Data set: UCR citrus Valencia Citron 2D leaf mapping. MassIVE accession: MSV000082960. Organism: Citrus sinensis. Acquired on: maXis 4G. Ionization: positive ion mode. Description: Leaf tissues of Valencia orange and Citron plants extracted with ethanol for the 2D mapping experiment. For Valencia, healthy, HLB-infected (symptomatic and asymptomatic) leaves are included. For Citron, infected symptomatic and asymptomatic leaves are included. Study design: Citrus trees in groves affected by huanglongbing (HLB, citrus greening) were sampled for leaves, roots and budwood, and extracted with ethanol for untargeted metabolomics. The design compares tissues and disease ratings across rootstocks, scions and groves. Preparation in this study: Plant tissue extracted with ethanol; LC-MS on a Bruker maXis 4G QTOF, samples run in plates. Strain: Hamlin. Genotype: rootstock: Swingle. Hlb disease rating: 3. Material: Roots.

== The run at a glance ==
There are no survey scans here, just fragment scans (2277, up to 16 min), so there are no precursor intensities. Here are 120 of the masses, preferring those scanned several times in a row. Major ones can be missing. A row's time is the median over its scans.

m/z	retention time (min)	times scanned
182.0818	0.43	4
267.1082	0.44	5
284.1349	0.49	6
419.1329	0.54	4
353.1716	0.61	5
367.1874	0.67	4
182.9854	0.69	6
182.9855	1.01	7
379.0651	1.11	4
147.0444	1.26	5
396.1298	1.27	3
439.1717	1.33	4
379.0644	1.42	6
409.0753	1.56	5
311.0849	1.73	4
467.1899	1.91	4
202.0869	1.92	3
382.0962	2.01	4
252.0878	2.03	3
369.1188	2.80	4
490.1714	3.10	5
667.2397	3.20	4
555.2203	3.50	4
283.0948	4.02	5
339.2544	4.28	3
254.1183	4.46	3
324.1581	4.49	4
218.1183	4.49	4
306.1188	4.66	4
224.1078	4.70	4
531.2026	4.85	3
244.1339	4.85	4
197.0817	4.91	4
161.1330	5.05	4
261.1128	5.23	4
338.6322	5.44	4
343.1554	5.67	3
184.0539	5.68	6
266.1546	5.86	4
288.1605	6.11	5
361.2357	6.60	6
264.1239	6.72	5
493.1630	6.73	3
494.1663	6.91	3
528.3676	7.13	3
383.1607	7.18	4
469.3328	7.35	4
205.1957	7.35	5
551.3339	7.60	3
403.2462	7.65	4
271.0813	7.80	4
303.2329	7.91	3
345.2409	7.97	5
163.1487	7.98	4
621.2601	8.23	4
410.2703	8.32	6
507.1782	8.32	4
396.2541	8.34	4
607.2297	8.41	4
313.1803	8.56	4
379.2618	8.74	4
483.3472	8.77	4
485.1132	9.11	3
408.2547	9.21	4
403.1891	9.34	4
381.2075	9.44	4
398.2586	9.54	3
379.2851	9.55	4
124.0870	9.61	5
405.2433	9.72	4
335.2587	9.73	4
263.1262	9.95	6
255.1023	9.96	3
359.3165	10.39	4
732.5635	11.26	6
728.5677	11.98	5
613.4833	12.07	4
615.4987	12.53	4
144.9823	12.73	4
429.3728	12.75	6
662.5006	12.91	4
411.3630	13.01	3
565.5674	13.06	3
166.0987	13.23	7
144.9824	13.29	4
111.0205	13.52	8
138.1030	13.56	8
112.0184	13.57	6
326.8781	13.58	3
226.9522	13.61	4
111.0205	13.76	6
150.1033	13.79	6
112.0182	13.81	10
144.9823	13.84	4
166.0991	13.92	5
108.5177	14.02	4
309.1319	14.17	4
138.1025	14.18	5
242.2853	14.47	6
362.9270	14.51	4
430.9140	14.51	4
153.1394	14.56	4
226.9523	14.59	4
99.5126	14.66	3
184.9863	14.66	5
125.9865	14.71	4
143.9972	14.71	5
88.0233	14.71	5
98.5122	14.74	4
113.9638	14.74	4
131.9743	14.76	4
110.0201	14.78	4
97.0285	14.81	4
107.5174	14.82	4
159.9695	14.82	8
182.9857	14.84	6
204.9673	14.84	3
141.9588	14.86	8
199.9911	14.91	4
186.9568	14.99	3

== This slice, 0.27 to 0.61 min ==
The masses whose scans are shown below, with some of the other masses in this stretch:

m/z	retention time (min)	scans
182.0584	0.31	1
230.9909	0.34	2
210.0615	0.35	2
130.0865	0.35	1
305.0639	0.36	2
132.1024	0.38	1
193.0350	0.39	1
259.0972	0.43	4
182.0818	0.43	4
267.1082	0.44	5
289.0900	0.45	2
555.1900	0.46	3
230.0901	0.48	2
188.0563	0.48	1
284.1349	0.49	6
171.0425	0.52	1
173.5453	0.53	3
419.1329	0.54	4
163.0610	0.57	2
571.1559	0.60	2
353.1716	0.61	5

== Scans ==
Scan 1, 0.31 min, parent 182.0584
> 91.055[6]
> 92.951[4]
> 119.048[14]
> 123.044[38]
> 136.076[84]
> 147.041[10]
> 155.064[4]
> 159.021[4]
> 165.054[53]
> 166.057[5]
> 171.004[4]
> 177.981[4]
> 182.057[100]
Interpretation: By mass alone: 123.044 C7H7O2+, 91.055 C7H7+.

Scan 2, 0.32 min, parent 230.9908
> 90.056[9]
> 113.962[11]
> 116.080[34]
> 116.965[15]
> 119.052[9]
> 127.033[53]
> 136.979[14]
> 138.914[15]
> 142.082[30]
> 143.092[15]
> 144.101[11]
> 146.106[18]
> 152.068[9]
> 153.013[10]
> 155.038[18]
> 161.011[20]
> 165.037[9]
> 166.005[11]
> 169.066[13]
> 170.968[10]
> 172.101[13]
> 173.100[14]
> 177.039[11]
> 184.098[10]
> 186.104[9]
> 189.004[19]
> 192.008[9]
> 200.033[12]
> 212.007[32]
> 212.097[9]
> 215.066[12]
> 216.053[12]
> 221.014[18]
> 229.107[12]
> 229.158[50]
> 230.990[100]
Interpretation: Losses from the precursor: C2H4O2 to 170.968.

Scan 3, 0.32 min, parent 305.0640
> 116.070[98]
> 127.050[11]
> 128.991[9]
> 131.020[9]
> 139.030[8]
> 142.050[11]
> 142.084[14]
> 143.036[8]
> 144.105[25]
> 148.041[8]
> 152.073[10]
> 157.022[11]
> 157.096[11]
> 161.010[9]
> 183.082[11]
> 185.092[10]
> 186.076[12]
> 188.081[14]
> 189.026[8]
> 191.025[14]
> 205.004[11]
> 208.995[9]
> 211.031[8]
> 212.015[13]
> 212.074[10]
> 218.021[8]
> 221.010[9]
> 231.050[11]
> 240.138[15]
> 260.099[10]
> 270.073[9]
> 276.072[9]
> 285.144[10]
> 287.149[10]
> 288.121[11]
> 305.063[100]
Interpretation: Best ion formula, uncertain: C10H18KO8+. Another ion of the same compound would help confirm this. Some main peaks are unassigned, so the spectrum may be mixed.

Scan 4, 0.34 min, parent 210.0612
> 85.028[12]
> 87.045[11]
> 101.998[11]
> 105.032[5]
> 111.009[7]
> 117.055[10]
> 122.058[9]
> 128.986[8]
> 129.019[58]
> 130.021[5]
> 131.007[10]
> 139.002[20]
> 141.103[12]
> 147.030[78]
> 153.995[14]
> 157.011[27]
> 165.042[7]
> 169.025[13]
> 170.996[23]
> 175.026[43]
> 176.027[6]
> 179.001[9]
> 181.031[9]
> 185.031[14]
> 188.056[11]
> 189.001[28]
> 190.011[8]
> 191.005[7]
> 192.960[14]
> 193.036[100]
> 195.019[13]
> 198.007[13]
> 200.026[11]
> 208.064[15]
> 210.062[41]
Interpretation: Composition C6H12NO7+; not identified further.

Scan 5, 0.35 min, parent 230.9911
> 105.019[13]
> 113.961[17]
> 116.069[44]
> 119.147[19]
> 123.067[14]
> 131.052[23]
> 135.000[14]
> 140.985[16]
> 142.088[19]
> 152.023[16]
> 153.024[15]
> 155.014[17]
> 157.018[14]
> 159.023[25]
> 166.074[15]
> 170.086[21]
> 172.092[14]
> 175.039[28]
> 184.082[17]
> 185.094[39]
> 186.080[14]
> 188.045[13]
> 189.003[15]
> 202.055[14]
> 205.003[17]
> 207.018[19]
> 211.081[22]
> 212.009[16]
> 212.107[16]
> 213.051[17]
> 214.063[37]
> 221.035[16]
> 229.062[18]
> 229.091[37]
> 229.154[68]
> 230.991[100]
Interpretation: Best ion formula, uncertain: C6H8KO7+. Another ion of the same compound would help confirm this.

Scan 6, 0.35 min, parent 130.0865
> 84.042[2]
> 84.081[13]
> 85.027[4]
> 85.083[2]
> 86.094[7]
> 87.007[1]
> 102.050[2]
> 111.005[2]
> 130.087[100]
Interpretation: Composition C6H12NO2+; not identified further. This scan alone may not settle the call.

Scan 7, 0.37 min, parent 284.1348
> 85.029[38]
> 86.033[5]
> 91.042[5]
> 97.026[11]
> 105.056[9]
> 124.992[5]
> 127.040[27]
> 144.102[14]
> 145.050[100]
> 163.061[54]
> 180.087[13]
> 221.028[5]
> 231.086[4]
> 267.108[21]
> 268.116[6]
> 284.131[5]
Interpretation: C10H22NO8+; most likely C10H18O8 as [M+NH4]+. No structure assigned.
Assigned peaks: 85.029: C4H5O2+; 105.056: C4H9O3+; 127.040: C6H7O3+; 145.050: C6H9O4+; 163.061: C6H11O5+; 180.087: C6H14NO5+; 231.086: C10H15O6+; 267.108: C10H19O8+

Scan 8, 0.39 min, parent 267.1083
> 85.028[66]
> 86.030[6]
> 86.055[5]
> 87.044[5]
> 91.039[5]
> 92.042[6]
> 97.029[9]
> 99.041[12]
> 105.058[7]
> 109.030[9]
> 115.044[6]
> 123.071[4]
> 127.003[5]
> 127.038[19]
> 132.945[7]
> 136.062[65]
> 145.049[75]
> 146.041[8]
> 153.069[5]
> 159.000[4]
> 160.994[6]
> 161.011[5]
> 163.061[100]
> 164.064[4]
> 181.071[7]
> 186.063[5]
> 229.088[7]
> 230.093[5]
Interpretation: Appears at about the same time as scan 7, and the two masses fit one molecule, C10H18O8, as [M+NH4]+ there and [M+H]+ here. That would make the ion C10H19O8+.
Assigned peaks: 85.028: C4H5O2+; 87.044: C4H7O2+; 91.039: C3H7O3+; 97.029: C5H5O2+; 127.003: C5H3O4+; 145.049: C6H9O4+; 163.061: C6H11O5+; 181.071: C6H13O6+

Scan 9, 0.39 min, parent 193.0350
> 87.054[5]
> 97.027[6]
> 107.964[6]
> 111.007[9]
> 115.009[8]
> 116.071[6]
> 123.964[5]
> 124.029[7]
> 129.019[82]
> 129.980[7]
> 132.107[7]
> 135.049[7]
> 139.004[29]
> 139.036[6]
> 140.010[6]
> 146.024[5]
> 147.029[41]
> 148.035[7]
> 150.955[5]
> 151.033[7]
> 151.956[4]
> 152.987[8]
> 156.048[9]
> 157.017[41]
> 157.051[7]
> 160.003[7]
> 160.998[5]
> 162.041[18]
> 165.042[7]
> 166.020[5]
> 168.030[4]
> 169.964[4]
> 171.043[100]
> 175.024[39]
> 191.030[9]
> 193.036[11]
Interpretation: C6H9O7+; most likely C6H8O7 as [M+H]+. No structure assigned.

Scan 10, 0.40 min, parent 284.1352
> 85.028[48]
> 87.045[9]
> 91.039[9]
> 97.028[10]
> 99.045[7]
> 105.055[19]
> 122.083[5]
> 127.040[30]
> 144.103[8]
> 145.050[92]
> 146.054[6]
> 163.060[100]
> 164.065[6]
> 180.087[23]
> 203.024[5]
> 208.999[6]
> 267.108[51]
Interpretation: Composition C10H22NO8+; not identified further.
Assigned peaks: 85.028: C4H5O2+; 87.045: C4H7O2+; 91.039: C3H7O3+; 97.028: C5H5O2+; 99.045: C5H7O2+; 105.055: C4H9O3+; 127.040: C6H7O3+; 145.050: C6H9O4+; 163.060: C6H11O5+; 180.087: C6H14NO5+; 267.108: C10H19O8+

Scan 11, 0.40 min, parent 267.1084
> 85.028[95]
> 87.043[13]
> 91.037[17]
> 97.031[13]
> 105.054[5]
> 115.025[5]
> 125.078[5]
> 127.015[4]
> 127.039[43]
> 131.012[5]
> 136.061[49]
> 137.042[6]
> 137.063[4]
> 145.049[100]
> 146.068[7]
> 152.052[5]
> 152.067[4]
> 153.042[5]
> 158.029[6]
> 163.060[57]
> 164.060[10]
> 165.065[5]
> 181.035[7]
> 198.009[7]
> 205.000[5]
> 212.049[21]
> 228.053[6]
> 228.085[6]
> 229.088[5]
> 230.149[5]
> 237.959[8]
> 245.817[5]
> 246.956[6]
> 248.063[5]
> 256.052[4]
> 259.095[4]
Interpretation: Comes out with scan 7, and together they fit one molecule, C10H18O8, as [M+NH4]+ there and [M+H]+ here. So this ion is probably C10H19O8+.
Assigned peaks: 85.028: C4H5O2+; 87.043: C4H7O2+; 105.054: C4H9O3+; 127.039: C6H7O3+; 145.049: C6H9O4+; 163.060: C6H11O5+; 181.035: C5H9O7+

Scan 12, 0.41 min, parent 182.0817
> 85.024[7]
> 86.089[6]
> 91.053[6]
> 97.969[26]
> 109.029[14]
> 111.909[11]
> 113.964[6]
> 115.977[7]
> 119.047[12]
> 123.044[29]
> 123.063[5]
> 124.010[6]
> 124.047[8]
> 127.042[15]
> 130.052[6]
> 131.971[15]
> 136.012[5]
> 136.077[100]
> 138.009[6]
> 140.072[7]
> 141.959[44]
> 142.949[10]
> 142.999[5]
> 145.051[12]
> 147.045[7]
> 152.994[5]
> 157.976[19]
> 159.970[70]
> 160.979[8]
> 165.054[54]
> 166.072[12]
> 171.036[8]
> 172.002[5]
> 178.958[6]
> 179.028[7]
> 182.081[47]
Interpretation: Composition C9H12NO3+; not identified further. This scan alone may not settle the call.

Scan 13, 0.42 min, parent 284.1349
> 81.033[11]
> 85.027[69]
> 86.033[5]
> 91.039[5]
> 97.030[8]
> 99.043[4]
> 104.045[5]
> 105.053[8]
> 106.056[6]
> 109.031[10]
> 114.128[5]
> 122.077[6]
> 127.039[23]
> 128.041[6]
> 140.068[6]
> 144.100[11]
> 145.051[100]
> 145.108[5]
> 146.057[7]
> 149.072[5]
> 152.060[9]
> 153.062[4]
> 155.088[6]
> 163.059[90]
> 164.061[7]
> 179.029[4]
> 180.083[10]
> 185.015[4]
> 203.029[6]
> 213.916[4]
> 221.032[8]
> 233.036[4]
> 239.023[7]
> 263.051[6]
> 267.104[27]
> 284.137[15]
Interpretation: Best ion formula, uncertain: C10H22NO8+. Another ion of the same compound would help confirm this.

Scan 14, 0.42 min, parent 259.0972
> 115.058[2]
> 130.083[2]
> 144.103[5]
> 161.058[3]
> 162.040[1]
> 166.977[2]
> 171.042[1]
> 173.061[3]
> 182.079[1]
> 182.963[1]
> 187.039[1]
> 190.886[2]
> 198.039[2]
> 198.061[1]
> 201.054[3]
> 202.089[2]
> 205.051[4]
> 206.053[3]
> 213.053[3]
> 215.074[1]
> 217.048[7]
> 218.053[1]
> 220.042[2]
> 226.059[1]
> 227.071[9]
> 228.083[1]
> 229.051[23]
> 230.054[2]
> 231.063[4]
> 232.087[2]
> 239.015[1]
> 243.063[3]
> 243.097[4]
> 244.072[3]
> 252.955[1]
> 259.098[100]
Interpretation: Composition C15H15O4+; not identified further.

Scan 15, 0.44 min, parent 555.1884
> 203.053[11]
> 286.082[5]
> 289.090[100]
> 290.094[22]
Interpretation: Elutes with scan 7, and the two masses fit one molecule, C10H18O8, as [M+NH4]+ there and [2M+Na]+ here. The ion is then C20H36NaO16+.
Assigned peaks: 203.053: C6H12NaO6+; 289.090: C10H18NaO8+

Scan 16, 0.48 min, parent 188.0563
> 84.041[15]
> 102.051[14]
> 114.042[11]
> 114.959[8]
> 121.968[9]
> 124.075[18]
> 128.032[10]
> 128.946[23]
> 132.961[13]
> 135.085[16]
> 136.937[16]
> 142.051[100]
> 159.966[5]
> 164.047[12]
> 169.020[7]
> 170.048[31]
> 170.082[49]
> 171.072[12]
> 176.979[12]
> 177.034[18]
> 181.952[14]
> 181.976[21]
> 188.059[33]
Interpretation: Composition C7H10NO5+; not identified further. This scan alone may not settle the call. Some main peaks are unassigned, so the spectrum may be mixed.

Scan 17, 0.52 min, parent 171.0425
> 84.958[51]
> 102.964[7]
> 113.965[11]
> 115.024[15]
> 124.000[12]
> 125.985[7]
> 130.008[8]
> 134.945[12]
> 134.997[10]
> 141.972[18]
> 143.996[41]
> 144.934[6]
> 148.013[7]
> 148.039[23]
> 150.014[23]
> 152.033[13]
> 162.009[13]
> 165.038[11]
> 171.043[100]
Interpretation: Best ion formula, uncertain: C9H8NaO2+. Another ion of the same compound would help confirm this. Some main peaks are unassigned, so the spectrum may be mixed.

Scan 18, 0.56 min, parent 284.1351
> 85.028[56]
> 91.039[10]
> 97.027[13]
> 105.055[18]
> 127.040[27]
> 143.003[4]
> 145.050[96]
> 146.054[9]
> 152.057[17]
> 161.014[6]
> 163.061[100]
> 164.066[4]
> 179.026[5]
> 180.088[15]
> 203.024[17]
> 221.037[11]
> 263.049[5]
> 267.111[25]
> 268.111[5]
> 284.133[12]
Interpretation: C10H22NO8+; most likely C10H18O8 as [M+NH4]+. No structure assigned.
Assigned peaks: 85.028: C4H5O2+; 91.039: C3H7O3+; 105.055: C4H9O3+; 127.040: C6H7O3+; 145.050: C6H9O4+; 163.061: C6H11O5+; 180.088: C6H14NO5+; 284.133: C10H22NO8+ (precursor)

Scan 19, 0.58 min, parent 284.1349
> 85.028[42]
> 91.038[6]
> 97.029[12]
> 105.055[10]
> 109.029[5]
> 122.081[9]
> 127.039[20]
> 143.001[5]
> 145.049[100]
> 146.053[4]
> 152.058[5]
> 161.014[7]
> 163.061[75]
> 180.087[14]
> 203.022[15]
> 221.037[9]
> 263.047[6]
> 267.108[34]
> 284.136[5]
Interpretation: C10H22NO8+; most likely C10H18O8 as [M+NH4]+. No structure assigned.
Assigned peaks: 85.028: C4H5O2+; 91.038: C3H7O3+; 97.029: C5H5O2+; 105.055: C4H9O3+; 109.029: C6H5O2+; 127.039: C6H7O3+; 145.049: C6H9O4+; 163.061: C6H11O5+; 180.087: C6H14NO5+; 267.108: C10H19O8+; 284.136: C10H22NO8+ (precursor)

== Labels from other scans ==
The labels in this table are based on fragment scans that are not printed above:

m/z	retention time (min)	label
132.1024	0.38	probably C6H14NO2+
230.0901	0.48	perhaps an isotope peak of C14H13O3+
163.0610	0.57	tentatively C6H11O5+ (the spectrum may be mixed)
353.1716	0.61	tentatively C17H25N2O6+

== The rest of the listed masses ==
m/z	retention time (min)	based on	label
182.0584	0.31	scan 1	not assigned
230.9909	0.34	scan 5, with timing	probably [M+K]+ of the molecule that gives 193.0350 (C6H8O7)
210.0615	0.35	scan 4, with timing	probably [M+NH4]+ of the molecule that gives 193.0350 (C6H8O7)
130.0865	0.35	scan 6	probably C6H12NO2+
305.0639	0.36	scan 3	tentatively C10H18KO8+ (the spectrum may be mixed)
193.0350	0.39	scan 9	probably C6H8O7 [M+H]+
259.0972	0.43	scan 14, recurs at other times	probably C15H15O4+ (perhaps background, or a peak's tail)
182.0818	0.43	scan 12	probably C9H12NO3+
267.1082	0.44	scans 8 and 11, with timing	probably [M+H]+ of the molecule that gives 284.1349 (C10H18O8)
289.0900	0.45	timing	probably [M+Na]+ of the molecule that gives 284.1349 (C10H18O8)
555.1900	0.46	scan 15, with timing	probably [2M+Na]+ of the molecule that gives 284.1349 (C10H18O8)
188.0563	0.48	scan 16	probably C7H10NO5+ (the spectrum may be mixed)
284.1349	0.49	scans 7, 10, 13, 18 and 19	probably C10H18O8 [M+NH4]+
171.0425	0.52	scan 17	tentatively C9H8NaO2+ (the spectrum may be mixed)
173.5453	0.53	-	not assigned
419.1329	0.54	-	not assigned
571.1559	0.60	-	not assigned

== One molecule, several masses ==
- At 0.39 min, 3 masses probably come from one molecule, C6H8O7: 193.0350 [M+H]+, 210.0615 [M+NH4]+ and 230.9909 [M+K]+.
- At 0.49 min, 4 masses probably come from one molecule, C10H18O8: 284.1349 [M+NH4]+, 267.1082 [M+H]+, 289.0900 [M+Na]+ and 555.1900 [2M+Na]+.